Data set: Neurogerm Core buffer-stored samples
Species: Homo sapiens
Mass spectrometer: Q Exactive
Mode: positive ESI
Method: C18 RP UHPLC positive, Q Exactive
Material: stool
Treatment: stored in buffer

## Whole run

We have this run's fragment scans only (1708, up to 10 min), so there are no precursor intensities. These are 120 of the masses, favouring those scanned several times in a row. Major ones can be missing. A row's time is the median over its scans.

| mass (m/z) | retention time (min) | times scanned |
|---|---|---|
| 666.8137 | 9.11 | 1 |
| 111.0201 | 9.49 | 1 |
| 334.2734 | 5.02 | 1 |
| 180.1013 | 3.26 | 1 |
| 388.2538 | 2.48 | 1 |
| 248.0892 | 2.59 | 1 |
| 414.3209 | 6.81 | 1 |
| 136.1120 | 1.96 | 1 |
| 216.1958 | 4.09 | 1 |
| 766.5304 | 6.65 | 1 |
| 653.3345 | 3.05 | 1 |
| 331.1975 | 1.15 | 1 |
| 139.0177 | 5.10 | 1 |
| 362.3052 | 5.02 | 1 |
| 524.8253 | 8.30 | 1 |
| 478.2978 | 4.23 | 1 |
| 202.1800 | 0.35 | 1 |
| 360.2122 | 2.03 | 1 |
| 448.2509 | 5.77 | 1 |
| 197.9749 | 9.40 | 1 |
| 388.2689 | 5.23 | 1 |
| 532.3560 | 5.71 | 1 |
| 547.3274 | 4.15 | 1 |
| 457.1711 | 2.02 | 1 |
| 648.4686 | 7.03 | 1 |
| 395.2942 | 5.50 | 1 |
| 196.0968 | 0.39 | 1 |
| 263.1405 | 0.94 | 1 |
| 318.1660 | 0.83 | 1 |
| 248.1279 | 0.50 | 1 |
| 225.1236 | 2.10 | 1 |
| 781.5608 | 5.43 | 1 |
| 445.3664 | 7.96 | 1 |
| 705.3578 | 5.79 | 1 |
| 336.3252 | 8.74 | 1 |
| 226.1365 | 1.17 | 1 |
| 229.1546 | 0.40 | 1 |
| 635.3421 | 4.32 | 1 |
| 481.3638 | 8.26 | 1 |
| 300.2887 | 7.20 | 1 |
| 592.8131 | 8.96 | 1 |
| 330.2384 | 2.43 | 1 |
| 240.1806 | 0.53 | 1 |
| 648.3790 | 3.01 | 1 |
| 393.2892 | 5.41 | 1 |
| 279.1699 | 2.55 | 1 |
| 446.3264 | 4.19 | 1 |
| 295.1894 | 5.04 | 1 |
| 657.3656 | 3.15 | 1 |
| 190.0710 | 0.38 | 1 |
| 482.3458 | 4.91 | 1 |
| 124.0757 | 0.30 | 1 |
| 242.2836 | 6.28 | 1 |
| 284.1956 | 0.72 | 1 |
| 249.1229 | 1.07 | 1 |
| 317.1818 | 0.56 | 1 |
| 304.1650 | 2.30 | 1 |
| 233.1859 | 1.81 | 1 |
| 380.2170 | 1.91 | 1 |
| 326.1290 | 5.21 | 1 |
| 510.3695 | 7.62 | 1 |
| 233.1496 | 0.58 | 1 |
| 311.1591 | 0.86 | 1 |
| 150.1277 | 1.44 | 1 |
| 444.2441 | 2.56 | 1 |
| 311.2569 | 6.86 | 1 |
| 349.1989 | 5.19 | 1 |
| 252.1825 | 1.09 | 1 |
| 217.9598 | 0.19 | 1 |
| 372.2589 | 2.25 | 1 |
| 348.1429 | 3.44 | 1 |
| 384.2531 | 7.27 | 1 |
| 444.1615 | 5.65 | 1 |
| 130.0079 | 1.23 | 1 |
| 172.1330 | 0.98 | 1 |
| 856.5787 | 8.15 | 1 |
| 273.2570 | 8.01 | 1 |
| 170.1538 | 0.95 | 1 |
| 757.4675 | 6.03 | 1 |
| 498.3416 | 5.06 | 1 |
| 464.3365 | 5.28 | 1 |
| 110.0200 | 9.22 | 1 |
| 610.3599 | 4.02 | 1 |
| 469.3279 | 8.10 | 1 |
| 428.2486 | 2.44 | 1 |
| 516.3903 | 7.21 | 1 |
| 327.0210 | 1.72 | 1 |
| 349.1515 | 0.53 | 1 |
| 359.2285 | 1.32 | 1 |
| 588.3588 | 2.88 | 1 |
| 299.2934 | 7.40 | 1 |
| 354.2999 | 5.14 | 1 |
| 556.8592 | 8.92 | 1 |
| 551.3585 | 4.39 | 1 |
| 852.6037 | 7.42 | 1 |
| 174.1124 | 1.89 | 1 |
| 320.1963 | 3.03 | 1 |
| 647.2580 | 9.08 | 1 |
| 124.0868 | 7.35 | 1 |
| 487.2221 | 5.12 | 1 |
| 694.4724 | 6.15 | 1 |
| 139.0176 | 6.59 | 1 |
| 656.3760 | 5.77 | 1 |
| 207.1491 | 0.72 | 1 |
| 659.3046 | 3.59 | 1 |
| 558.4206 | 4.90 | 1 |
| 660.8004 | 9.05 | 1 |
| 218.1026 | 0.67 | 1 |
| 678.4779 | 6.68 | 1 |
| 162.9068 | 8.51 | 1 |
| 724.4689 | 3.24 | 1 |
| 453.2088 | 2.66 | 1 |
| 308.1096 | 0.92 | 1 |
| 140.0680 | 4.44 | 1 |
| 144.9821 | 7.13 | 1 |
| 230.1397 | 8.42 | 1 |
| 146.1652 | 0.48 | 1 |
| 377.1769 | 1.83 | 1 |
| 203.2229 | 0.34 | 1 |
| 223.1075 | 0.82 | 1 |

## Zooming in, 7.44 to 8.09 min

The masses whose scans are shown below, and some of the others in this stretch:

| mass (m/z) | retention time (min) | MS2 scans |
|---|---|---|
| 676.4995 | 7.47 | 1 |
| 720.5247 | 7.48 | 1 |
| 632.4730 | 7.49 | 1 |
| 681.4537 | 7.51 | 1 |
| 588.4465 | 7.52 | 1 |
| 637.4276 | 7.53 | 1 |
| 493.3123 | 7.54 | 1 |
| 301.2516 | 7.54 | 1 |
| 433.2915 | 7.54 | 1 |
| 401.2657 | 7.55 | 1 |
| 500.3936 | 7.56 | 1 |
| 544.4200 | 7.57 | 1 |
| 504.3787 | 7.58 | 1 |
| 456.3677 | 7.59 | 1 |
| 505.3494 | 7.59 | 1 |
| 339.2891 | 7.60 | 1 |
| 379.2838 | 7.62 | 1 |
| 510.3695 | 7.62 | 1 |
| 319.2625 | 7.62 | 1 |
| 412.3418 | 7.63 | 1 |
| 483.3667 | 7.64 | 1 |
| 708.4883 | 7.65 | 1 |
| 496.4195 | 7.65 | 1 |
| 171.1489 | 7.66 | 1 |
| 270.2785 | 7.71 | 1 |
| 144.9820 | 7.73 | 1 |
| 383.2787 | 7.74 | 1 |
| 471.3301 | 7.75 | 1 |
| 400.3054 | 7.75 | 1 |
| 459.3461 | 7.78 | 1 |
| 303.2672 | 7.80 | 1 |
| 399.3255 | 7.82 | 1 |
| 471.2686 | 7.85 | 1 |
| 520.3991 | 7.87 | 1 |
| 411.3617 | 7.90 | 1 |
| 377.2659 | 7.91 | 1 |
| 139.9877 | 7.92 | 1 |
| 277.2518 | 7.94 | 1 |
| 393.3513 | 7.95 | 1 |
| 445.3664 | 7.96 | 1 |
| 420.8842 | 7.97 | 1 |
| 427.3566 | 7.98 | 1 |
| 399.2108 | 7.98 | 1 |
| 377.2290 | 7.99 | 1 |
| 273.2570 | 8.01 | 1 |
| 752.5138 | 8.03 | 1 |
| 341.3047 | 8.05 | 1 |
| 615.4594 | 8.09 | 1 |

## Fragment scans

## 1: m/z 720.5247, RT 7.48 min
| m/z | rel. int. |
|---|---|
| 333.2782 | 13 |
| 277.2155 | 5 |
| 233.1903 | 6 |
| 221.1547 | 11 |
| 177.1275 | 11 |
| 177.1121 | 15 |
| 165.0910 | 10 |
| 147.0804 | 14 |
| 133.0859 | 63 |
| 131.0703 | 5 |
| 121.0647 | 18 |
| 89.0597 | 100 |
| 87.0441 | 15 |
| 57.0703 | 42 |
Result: Tentative formulas, best first: C38H74NO11+ 0.58. Under C38H74NO11+: fragments: 333.2782 C22H37O2+, 277.2155 C18H29O2+, 233.1903 C16H25O+, 221.1547 C14H21O2+, 177.1275 C12H17O+, 165.0910 C10H13O2+, 147.0804 C10H11O+, 131.0703 C6H11O3+, 121.0647 C8H9O+, 87.0441 C4H7O2+, 57.0703 C4H9+. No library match.

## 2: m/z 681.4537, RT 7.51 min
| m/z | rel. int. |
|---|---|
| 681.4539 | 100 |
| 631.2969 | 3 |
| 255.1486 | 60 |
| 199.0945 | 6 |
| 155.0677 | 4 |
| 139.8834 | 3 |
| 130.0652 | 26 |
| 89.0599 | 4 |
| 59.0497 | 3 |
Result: The ion is C36H66NaO10+. Another ion of the same compound would help confirm this.

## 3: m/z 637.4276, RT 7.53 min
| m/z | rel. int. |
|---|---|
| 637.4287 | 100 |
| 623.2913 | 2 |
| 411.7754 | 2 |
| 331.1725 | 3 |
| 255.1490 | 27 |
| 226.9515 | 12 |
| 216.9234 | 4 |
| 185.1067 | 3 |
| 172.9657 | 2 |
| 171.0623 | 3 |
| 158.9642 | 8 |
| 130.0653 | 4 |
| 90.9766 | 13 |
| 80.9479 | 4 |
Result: The ion is C34H62NaO9+. Another ion of the same compound would help confirm this.

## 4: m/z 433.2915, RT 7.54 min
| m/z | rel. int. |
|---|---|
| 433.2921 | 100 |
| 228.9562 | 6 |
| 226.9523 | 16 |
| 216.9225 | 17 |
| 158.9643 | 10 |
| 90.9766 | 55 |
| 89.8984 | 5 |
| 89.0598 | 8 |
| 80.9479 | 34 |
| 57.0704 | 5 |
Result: Best ion formula, uncertain: C24H42NaO5+. Another ion of the same compound would help confirm this.

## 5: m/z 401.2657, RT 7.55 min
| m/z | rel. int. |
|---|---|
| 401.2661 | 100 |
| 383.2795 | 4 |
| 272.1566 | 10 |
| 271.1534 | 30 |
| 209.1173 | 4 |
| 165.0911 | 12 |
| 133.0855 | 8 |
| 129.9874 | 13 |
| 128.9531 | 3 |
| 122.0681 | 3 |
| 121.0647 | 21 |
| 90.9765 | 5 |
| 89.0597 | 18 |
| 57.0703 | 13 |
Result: Ion C23H38NaO4+, likely [M+Na]+ of C23H38O4; structure open.
Annotated peaks:
- 57.0703 = C4H9+
- 121.0647 = C8H9O+
- 165.0911 = C10H13O2+
- 209.1173 = C12H17O3+
- 401.2661 = C23H38NaO4+ precursor

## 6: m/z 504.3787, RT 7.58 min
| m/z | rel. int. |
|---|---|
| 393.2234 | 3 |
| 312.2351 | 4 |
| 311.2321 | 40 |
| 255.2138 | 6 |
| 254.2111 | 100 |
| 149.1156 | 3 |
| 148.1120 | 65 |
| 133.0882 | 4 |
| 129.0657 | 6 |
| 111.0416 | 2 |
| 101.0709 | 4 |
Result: Fragments with one fitting formula: 148.1120 C10H14N+, 129.0657 C5H9N2O2+. Tentative formulas, best first: C29H50N3O4+ 0.31. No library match.

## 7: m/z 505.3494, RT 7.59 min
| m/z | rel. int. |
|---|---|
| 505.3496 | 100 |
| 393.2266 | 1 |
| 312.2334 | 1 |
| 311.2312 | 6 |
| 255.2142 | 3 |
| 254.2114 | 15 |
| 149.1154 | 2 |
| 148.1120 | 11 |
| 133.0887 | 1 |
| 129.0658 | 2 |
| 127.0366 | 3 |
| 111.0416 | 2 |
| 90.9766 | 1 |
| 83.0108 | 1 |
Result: Best ion formula, uncertain: C28H50NaO6+. A better scan would help confirm this.

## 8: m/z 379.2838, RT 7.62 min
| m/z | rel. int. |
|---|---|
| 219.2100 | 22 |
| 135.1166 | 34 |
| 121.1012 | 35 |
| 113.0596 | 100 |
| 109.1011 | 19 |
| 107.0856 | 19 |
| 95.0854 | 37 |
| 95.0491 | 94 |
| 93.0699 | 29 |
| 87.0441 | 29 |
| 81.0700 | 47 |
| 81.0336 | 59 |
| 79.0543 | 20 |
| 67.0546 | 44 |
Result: Comes out with scan 5, and the two masses fit one molecule, C23H38O4, as [M+Na]+ there and [M+H]+ here. The ion is then C23H39O4+.
Annotated peaks:
- 67.0546 = C5H7+
- 79.0543 = C6H7+
- 81.0336 = C5H5O+
- 81.0700 = C6H9+
- 87.0441 = C4H7O2+
- 93.0699 = C7H9+
- 95.0491 = C6H7O+
- 95.0854 = C7H11+
- 107.0856 = C8H11+
- 109.1011 = C8H13+
- 113.0596 = C6H9O2+
- 121.1012 = C9H13+
- 135.1166 = C10H15+
- 219.2100 = C16H27+
Possible structures for C23H38O4 [M+H]+ (probability):
- Persenone A, CCCCCC=CCC=CCCCCCC=CC(=O)CC(O)COC(C)=O 49%
- other 51%

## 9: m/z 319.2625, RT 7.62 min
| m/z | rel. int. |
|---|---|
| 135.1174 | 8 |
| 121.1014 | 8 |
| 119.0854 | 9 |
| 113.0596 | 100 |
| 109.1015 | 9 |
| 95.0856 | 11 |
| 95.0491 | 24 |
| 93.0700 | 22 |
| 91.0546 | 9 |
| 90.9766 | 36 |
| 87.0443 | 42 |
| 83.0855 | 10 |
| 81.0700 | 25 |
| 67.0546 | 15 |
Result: Tentatively the lipid FA 20:4 methyl ester (C21H34O2, [M+H]+).
Annotated peaks:
- 67.0546 = C5H7+
- 81.0700 = C6H9+
- 83.0855 = C6H11+
- 87.0443 = C4H7O2+
- 91.0546 = C7H7+
- 93.0700 = C7H9+
- 95.0491 = C6H7O+
- 95.0856 = C7H11+
- 109.1015 = C8H13+
- 113.0596 = C6H9O2+
- 119.0854 = C9H11+
- 121.1014 = C9H13+
- 135.1174 = C10H15+

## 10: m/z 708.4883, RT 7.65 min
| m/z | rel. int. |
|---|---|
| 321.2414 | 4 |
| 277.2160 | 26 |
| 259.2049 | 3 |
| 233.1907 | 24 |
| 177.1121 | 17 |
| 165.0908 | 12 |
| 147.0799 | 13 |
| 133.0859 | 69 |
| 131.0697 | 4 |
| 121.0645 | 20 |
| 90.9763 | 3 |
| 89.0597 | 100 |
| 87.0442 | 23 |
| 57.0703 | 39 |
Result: [M+NH4]+ of C36H66O12, probably Octoxynol-11, CC(C)(C)CC(C)(C)c1ccc(OCCOCCOCCOCCOCCOCCOCCOCCOCCOCCOCCO)cc1. Class: Benzene and substituted derivatives.
Annotated peaks:
- 57.0703 = C4H9+ (*C(C)(C)C)
- 87.0442 = C4H7O2+
- 89.0597 = C4H9O2+ (*CCOCCO)
- 121.0645 = C8H9O+
- 133.0859 = C6H13O3+ (*CCOCCOCCO)
- 147.0799 = C10H11O+
- 165.0908 = C10H13O2+
- 177.1121 = C8H17O4+ (*CCOCCOCCOCCO)
- 233.1907 = C16H25O+ (*CCOc1ccc(C(C)(C)CC(C)(C)C)cc1)
- 277.2160 = C18H29O2+ (*CCOCCOc1ccc(C(C)(C)CC(C)(C)C)cc1)
- 321.2414 = C20H33O3+ (*CCOCCOCCOc1ccc(C(C)(C)CC(C)(C)C)cc1)
Possible structures for C36H66O12 [M+NH4]+ (probability):
- Octoxynol-11, CC(C)(C)CC(C)(C)c1ccc(OCCOCCOCCOCCOCCOCCOCCOCCOCCOCCOCCO)cc1 75%
- CCCCCCCCc1ccc(OCCOCCOCCOCCOCCOCCOCCOCCOCCOCCOCCO)cc1 3%
- other 22%

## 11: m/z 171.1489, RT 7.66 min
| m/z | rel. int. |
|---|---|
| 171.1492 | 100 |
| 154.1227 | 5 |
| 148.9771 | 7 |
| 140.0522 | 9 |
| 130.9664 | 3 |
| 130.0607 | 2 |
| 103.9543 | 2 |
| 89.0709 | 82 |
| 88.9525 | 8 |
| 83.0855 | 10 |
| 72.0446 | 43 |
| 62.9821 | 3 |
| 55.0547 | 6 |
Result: Ion C9H19N2O+, likely [M+H]+ of C9H18N2O; structure open.
Annotated peaks:
- 55.0547 = C4H7+
- 72.0446 = C3H6NO+ (loss of C6H13N)
- 83.0855 = C6H11+ (loss of C3H8N2O)
- 89.0709 = C3H9N2O+ (loss of C6H10)
- 154.1227 = C9H16NO+ (loss of NH3)
- 171.1492 = C9H19N2O+ precursor
Possible structures for C9H18N2O [M+H]+ (probability):
- 3-Cyclohexyl-1,1-dimethylurea, CN(C)C(=O)NC1CCCCC1 28%
- other 72%

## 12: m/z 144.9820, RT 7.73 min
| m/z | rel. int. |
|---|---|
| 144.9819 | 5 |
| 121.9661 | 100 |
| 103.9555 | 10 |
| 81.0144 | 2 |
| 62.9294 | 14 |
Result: Reads as inorganic or metal-containing ion.

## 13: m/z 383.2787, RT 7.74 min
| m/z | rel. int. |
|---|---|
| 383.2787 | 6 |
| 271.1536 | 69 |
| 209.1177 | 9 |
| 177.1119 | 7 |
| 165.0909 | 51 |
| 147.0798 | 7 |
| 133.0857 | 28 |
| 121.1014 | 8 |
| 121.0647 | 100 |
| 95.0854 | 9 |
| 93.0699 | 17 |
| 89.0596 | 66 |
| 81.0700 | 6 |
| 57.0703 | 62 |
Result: [M+H]+ of C22H38O5, probably Triton X-45(n=4), CC(C)(C)CC(C)(C)c1ccc(OCCOCCOCCOCCO)cc1. Class: Benzene and substituted derivatives.
Annotated peaks:
- 57.0703 = C4H9+ (*C(C)(C)C)
- 81.0700 = C6H9+
- 93.0699 = C7H9+
- 95.0854 = C7H11+
- 121.0647 = C8H9O+
- 121.1014 = C9H13+
- 147.0798 = C10H11O+
- 165.0909 = C10H13O2+
- 209.1177 = C12H17O3+
- 271.1536 = C14H23O5+ (*c1ccc(OCCOCCOCCOCCO)cc1)
- 383.2787 = C22H39O5+ precursor
Possible structures for C22H38O5 [M+H]+ (probability):
- Triton X-45(n=4), CC(C)(C)CC(C)(C)c1ccc(OCCOCCOCCOCCO)cc1 76%
- other 24%

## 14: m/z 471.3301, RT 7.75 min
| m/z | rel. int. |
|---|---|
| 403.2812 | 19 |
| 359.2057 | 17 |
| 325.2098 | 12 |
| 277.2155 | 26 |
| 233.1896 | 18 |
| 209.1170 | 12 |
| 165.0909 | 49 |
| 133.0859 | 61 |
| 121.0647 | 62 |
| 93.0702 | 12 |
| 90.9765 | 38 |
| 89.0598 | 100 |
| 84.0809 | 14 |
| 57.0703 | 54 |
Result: Fragments with one fitting formula: 133.0859 C6H13O3+, 121.0647 C8H9O+, 93.0702 C7H9+, 89.0598 C4H9O2+, 84.0809 C5H10N+, 57.0703 C4H9+. Possible markers: 133.0859 (polyethylene glycol unit), 89.0598 (polyethylene glycol unit). No formula scored well. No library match.

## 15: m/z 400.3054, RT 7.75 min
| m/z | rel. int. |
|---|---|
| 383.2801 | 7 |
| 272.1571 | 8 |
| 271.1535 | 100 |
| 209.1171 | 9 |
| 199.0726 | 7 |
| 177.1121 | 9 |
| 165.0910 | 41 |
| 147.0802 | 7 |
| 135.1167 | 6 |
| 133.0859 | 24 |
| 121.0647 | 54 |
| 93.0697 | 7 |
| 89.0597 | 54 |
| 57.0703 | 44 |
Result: [M+NH4]+ of C22H38O5, probably Triton X-45(n=4), CC(C)(C)CC(C)(C)c1ccc(OCCOCCOCCOCCO)cc1. Class: Benzene and substituted derivatives.
Annotated peaks:
- 57.0703 = C4H9+ (*C(C)(C)C)
- 93.0697 = C7H9+
- 121.0647 = C8H9O+
- 135.1167 = C10H15+
- 147.0802 = C10H11O+
- 165.0910 = C10H13O2+
- 209.1171 = C12H17O3+
- 271.1535 = C14H23O5+ (*c1ccc(OCCOCCOCCOCCO)cc1)
- 383.2801 = C22H39O5+ (loss of NH3)
Possible structures for C22H38O5 [M+NH4]+ (probability):
- Triton X-45(n=4), CC(C)(C)CC(C)(C)c1ccc(OCCOCCOCCOCCO)cc1 78%
- other 22%

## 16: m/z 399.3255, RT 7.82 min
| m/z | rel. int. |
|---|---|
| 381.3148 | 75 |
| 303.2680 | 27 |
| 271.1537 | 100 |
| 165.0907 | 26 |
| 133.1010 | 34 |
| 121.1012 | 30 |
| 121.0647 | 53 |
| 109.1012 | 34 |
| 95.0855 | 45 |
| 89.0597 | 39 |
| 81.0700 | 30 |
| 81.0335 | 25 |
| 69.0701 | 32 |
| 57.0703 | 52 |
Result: The ion is C27H43O2+.
Annotated peaks:
- 57.0703 = C4H9+
- 69.0701 = C5H9+
- 81.0335 = C5H5O+
- 81.0700 = C6H9+
- 95.0855 = C7H11+
- 109.1012 = C8H13+
- 121.0647 = C8H9O+
- 121.1012 = C9H13+
- 133.1010 = C10H13+
- 165.0907 = C10H13O2+
- 303.2680 = C21H35O+ (loss of C6H8O)
- 381.3148 = C27H41O+ (loss of H2O)
Possible structures (probability):
- Calcitriol, C=C1C(=CC=C2CCCC3(C)C2CCC3C(C)CCCC(C)(C)O)CC(O)CC1O as [M+H-H2O]+ 26%
- 9,10-seco-5,7,10(19),22-cholestatetraene-1,3-diol, C=C1C(=CC=C2CCCC3(C)C2CCC3C(C)C=CCC(C)C)CC(O)CC1O as [M+H]+ 15%
- CC(C)CCCC(C)C1CCC2C3CC(=O)C4CC(=O)C=CC4(C)C3CCC12C as [M+H]+ 6%
- C=C1CCC(O)CC1=CC=C1CCCC2(C=O)C1CCC2C(C)CCCC(C)C as [M+H]+ 5%
- C=C1CCC(O)C(O)C1=CC=C1CCCC2(C)C1CCC2C(C)CCCC(C)(C)O as [M+H-H2O]+ 3%
- other 45%

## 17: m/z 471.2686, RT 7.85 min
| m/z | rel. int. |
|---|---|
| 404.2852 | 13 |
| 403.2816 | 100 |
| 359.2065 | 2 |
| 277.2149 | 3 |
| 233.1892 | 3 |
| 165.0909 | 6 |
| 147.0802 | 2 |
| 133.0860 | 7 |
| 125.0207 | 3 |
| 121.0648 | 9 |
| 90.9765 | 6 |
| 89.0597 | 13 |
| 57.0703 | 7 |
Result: Fragments with one fitting formula: 133.0860 C6H13O3+, 121.0648 C8H9O+, 89.0597 C4H9O2+, 57.0703 C4H9+. Tentative formulas, best first: C23H39N2O8+ 0.31. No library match.

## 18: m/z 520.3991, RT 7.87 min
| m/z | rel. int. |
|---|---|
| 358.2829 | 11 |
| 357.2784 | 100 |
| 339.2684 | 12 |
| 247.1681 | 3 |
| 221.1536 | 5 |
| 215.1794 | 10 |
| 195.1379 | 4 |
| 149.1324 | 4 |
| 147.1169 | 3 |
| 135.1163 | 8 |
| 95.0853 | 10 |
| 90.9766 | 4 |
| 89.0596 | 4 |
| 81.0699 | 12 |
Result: Best ion formula, uncertain: C31H54NO5+.
Annotated peaks:
- 81.0699 = C6H9+
- 95.0853 = C7H11+
- 135.1163 = C10H15+
- 195.1379 = C12H19O2+
- 215.1794 = C16H23+
- 221.1536 = C14H21O2+
- 357.2784 = C24H37O2+
Possible structures for C31H50O5 [M+NH4]+ (probability):
- CC(CCC(=O)O)C1CCC2C3CCC4CC(OC(=O)C5CCCCC5)CCC4(C)C3CC(O)C12C (in silico) 7%
- CC(CCC(=O)O)C1CCC2C3C(O)CC4CC(OC(=O)C5CCCCC5)CCC4(C)C3CCC12C (in silico) 5%
- other 88%

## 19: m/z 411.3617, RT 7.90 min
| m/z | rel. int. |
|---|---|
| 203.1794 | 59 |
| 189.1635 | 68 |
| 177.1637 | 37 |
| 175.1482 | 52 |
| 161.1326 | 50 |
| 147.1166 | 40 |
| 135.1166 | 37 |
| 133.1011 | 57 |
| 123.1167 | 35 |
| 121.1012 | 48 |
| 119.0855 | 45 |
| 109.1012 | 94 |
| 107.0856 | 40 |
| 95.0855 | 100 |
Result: The ion is C29H47O+. Class: Prenol lipids.
Annotated peaks:
- 95.0855 = C7H11+
- 107.0856 = C8H11+
- 109.1012 = C8H13+
- 119.0855 = C9H11+
- 121.1012 = C9H13+
- 123.1167 = C9H15+
- 133.1011 = C10H13+
- 135.1166 = C10H15+
- 147.1166 = C11H15+
- 161.1326 = C12H17+
- 175.1482 = C13H19+
- 177.1637 = C13H21+
- 189.1635 = C14H21+
- 203.1794 = C15H23+

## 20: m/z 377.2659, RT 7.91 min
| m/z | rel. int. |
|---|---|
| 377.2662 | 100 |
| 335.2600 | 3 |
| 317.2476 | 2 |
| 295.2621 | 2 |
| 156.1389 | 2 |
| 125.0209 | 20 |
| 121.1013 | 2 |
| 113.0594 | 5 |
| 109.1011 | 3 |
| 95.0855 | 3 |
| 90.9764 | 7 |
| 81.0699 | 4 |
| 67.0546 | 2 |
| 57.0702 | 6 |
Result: Ion C21H38NaO4+, likely [M+Na]+ of C21H38O4; structure open.
Annotated peaks:
- 57.0702 = C4H9+
- 67.0546 = C5H7+
- 81.0699 = C6H9+
- 95.0855 = C7H11+
- 109.1011 = C8H13+
- 113.0594 = C6H9O2+
- 121.1013 = C9H13+
- 125.0209 = C4H6NaO3+
- 317.2476 = C21H33O2+
- 377.2662 = C21H38NaO4+ precursor
Possible structures for C21H38O4 [M+Na]+ (probability):
- Persenone B, CCCCCCCCCCCCCC=CC(=O)CC(O)COC(C)=O 21%
- other 79%

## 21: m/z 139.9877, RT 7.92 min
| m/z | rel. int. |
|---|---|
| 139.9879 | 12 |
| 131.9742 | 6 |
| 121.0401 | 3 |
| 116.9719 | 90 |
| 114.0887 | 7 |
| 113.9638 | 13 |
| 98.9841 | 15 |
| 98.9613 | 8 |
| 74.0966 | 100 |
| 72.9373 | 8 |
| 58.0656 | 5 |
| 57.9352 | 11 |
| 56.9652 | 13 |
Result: Reads as inorganic or metal-containing ion. A better scan would help confirm this.

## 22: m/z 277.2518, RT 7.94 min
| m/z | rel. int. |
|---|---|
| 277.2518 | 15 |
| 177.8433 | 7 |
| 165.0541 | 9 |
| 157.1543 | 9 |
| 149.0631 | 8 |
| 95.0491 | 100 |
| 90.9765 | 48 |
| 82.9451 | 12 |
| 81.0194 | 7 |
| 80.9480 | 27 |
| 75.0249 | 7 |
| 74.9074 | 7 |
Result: Best ion formula, uncertain: C19H33O+.
Annotated peaks:
- 95.0491 = C6H7O+
- 277.2518 = C19H33O+ precursor

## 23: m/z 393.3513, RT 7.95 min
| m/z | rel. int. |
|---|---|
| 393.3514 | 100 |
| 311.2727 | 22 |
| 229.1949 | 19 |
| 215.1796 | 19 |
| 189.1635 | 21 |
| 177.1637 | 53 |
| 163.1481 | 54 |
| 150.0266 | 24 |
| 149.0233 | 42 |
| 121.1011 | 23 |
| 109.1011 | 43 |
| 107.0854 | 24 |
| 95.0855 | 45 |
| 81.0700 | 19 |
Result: The ion is C29H45+.
Annotated peaks:
- 81.0700 = C6H9+
- 95.0855 = C7H11+
- 107.0854 = C8H11+
- 109.1011 = C8H13+
- 121.1011 = C9H13+
- 163.1481 = C12H19+
- 177.1637 = C13H21+
- 189.1635 = C14H21+
- 215.1796 = C16H23+
- 229.1949 = C17H25+
- 311.2727 = C23H35+ (loss of C6H10)
- 393.3514 = C29H45+ precursor

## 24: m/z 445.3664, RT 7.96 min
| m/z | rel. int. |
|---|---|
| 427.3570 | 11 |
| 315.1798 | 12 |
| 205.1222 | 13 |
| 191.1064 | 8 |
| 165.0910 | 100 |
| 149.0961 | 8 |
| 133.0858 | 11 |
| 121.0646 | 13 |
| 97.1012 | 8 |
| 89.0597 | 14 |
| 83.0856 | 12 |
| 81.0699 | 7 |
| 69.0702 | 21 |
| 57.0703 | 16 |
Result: The ion is C29H49O3+. Class: Prenol lipids.
Annotated peaks:
- 57.0703 = C4H9+
- 69.0702 = C5H9+
- 81.0699 = C6H9+
- 83.0856 = C6H11+
- 97.1012 = C7H13+
- 121.0646 = C8H9O+
- 149.0961 = C10H13O+
- 165.0910 = C10H13O2+
- 191.1064 = C12H15O2+
- 205.1222 = C13H17O2+
- 427.3570 = C29H47O2+ (loss of H2O)

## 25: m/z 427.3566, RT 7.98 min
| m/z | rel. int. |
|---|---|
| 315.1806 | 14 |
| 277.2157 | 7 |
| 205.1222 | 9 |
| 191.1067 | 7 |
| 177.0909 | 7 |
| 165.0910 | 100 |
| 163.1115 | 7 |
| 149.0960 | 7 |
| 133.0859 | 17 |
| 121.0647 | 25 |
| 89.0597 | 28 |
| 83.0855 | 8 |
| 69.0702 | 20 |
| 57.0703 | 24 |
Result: The ion is C29H47O2+. Another ion of the same compound would help confirm this.
Annotated peaks:
- 57.0703 = C4H9+
- 69.0702 = C5H9+
- 83.0855 = C6H11+
- 121.0647 = C8H9O+
- 149.0960 = C10H13O+
- 163.1115 = C11H15O+
- 165.0910 = C10H13O2+
- 177.0909 = C11H13O2+
- 191.1067 = C12H15O2+
- 205.1222 = C13H17O2+
- 277.2157 = C18H29O2+

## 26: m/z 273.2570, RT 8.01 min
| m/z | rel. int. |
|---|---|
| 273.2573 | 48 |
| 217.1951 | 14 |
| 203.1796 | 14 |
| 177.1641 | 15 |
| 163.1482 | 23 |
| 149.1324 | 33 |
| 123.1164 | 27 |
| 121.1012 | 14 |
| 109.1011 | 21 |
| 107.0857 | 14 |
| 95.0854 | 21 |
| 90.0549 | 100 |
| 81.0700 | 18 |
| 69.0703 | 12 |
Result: The ion is C20H33+.
Annotated peaks:
- 69.0703 = C5H9+
- 81.0700 = C6H9+
- 95.0854 = C7H11+
- 107.0857 = C8H11+
- 109.1011 = C8H13+
- 121.1012 = C9H13+
- 123.1164 = C9H15+
- 149.1324 = C11H17+
- 163.1482 = C12H19+
- 177.1641 = C13H21+ (loss of C7H12)
- 203.1796 = C15H23+ (loss of C5H10)
- 217.1951 = C16H25+ (loss of C4H8)
- 273.2573 = C20H33+ precursor

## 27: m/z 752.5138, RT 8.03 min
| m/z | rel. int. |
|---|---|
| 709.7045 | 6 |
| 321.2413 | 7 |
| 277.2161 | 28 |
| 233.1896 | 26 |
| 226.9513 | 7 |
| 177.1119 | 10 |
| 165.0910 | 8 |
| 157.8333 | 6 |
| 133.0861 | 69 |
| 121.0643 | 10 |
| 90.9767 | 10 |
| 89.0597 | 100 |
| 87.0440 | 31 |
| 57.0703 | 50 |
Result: [M+NH4]+ of C38H70O13, probably CC(C)(C)CC(C)(C)c1ccc(OCCOCCOCCOCCOCCOCCOCCOCCOCCOCCOCCOCCO)cc1. Class: Benzene and substituted derivatives.
Annotated peaks:
- 57.0703 = C4H9+ (*C(C)(C)C)
- 87.0440 = C4H7O2+
- 89.0597 = C4H9O2+ (*CCOCCO)
- 121.0643 = C8H9O+
- 133.0861 = C6H13O3+ (*CCOCCOCCO)
- 165.0910 = C10H13O2+
- 177.1119 = C8H17O4+ (*CCOCCOCCOCCO)
- 233.1896 = C16H25O+ (*CCOc1ccc(C(C)(C)CC(C)(C)C)cc1)
- 277.2161 = C18H29O2+ (*CCOCCOc1ccc(C(C)(C)CC(C)(C)C)cc1)
- 321.2413 = C20H33O3+ (*CCOCCOCCOc1ccc(C(C)(C)CC(C)(C)C)cc1)
Possible structures for C38H70O13 [M+NH4]+ (probability):
- CC(C)(C)CC(C)(C)c1ccc(OCCOCCOCCOCCOCCOCCOCCOCCOCCOCCOCCOCCO)cc1 73%
- CCCCCCCCc1ccc(OCCOCCOCCOCCOCCOCCOCCOCCOCCOCCOCCOCCO)cc1 4%
- other 23%

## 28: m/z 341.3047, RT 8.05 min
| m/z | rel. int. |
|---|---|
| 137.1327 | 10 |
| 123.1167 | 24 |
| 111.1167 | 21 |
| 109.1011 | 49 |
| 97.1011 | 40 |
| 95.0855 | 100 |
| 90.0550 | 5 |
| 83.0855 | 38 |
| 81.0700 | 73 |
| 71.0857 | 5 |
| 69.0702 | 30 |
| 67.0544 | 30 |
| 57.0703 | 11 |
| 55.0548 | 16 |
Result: The ion is C21H41O3+.
Annotated peaks:
- 55.0548 = C4H7+
- 57.0703 = C4H9+
- 67.0544 = C5H7+
- 69.0702 = C5H9+
- 71.0857 = C5H11+
- 81.0700 = C6H9+
- 83.0855 = C6H11+
- 95.0855 = C7H11+
- 97.1011 = C7H13+
- 109.1011 = C8H13+
- 111.1167 = C8H15+
- 123.1167 = C9H15+
- 137.1327 = C10H17+

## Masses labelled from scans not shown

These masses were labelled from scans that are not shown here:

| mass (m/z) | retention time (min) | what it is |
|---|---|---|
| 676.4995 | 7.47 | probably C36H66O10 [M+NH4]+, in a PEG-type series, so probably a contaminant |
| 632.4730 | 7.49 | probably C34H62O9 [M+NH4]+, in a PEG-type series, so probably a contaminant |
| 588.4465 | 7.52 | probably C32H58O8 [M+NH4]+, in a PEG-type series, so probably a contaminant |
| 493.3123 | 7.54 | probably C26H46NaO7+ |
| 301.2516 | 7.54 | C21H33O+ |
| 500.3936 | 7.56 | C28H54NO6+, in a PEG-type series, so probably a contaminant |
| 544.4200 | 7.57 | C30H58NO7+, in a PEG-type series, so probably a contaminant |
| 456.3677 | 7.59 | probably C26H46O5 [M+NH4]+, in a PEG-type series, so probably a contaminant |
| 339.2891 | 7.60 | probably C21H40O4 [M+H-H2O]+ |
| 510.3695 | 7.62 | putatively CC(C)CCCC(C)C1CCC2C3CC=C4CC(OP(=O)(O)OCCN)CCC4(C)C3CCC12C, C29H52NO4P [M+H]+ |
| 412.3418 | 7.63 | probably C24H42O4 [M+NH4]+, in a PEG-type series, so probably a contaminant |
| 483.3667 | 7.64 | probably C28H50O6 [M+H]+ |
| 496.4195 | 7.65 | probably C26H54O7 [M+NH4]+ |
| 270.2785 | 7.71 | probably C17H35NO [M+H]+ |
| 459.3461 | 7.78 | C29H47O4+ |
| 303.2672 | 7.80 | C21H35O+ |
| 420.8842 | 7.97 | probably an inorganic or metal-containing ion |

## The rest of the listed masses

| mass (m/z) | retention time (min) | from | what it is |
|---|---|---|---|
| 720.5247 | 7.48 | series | probably an ethoxylated polymer, in a series with steps of C2H4O |
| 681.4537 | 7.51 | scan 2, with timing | probably [M+Na]+ of the molecule that gives 676.4995 (C36H66O10), in a PEG-type series, so probably a contaminant |
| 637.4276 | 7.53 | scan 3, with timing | probably [M+Na]+ of the molecule that gives 632.4730 (C34H62O9), in a PEG-type series, so probably a contaminant |
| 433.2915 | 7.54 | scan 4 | tentatively C24H42NaO5+ |
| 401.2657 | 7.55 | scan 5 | probably C23H38O4 [M+Na]+ |
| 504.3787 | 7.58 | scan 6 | unknown |
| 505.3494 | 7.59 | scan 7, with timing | probably [M+Na]+ of the molecule that gives 483.3667 (C28H50O6) |
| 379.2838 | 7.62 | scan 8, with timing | probably [M+H]+ of the molecule that gives 401.2657 (C23H38O4) |
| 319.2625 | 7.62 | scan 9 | tentatively FA 20:4 methyl ester, C21H34O2 [M+H]+ |
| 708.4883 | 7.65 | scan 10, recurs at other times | likely Octoxynol-11, C36H66O12 [M+NH4]+, usually a lab contaminant (perhaps background, or a peak's tail) |
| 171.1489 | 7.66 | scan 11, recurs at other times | probably C9H18N2O [M+H]+ (perhaps background, or a peak's tail) |
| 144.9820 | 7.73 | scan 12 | probably an inorganic or metal-containing ion |
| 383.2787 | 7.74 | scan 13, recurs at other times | likely Triton X-45(n=4), C22H38O5 [M+H]+, usually a lab contaminant (perhaps background, or a peak's tail) |
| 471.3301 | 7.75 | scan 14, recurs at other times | unknown (perhaps background, or a peak's tail) |
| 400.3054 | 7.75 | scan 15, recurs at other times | likely Triton X-45(n=4), C22H38O5 [M+NH4]+, usually a lab contaminant (perhaps background, or a peak's tail) |
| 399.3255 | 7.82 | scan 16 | C27H43O2+ |
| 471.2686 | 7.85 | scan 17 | unknown |
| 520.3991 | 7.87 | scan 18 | tentatively C31H54NO5+ |
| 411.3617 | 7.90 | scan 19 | C29H47O+ |
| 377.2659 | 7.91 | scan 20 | probably C21H38O4 [M+Na]+ |
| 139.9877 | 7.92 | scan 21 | probably an inorganic or metal-containing ion |
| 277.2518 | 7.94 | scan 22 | tentatively C19H33O+ |
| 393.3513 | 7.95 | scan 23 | C29H45+ |
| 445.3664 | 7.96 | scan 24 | C29H49O3+ |
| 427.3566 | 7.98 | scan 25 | probably C29H47O2+ |
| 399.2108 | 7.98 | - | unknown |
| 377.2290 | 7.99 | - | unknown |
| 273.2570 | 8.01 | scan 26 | C20H33+ |
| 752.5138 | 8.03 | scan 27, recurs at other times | likely CC(C)(C)CC(C)(C)c1ccc(OCCOCCOCCOCCOCCOCCOCCOCCOCCOCCOCCOCCO)cc1, C38H70O13 [M+NH4]+, usually a lab contaminant (perhaps background, or a peak's tail) |
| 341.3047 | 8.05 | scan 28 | C21H41O3+ |
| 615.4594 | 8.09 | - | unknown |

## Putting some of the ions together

- At 7.47 min, 2 masses probably come from one molecule, C36H66O10, in a PEG-type series, so probably a contaminant: 676.4995 [M+NH4]+ and 681.4537 [M+Na]+.
- At 7.49 min, 2 masses probably come from one molecule, C34H62O9, in a PEG-type series, so probably a contaminant: 632.4730 [M+NH4]+ and 637.4276 [M+Na]+.
- At 7.55 min, 2 masses probably come from one molecule, C23H38O4: 401.2657 [M+Na]+ and 379.2838 [M+H]+.
- At 7.64 min, 2 masses probably come from one molecule, C28H50O6: 483.3667 [M+H]+ and 505.3494 [M+Na]+.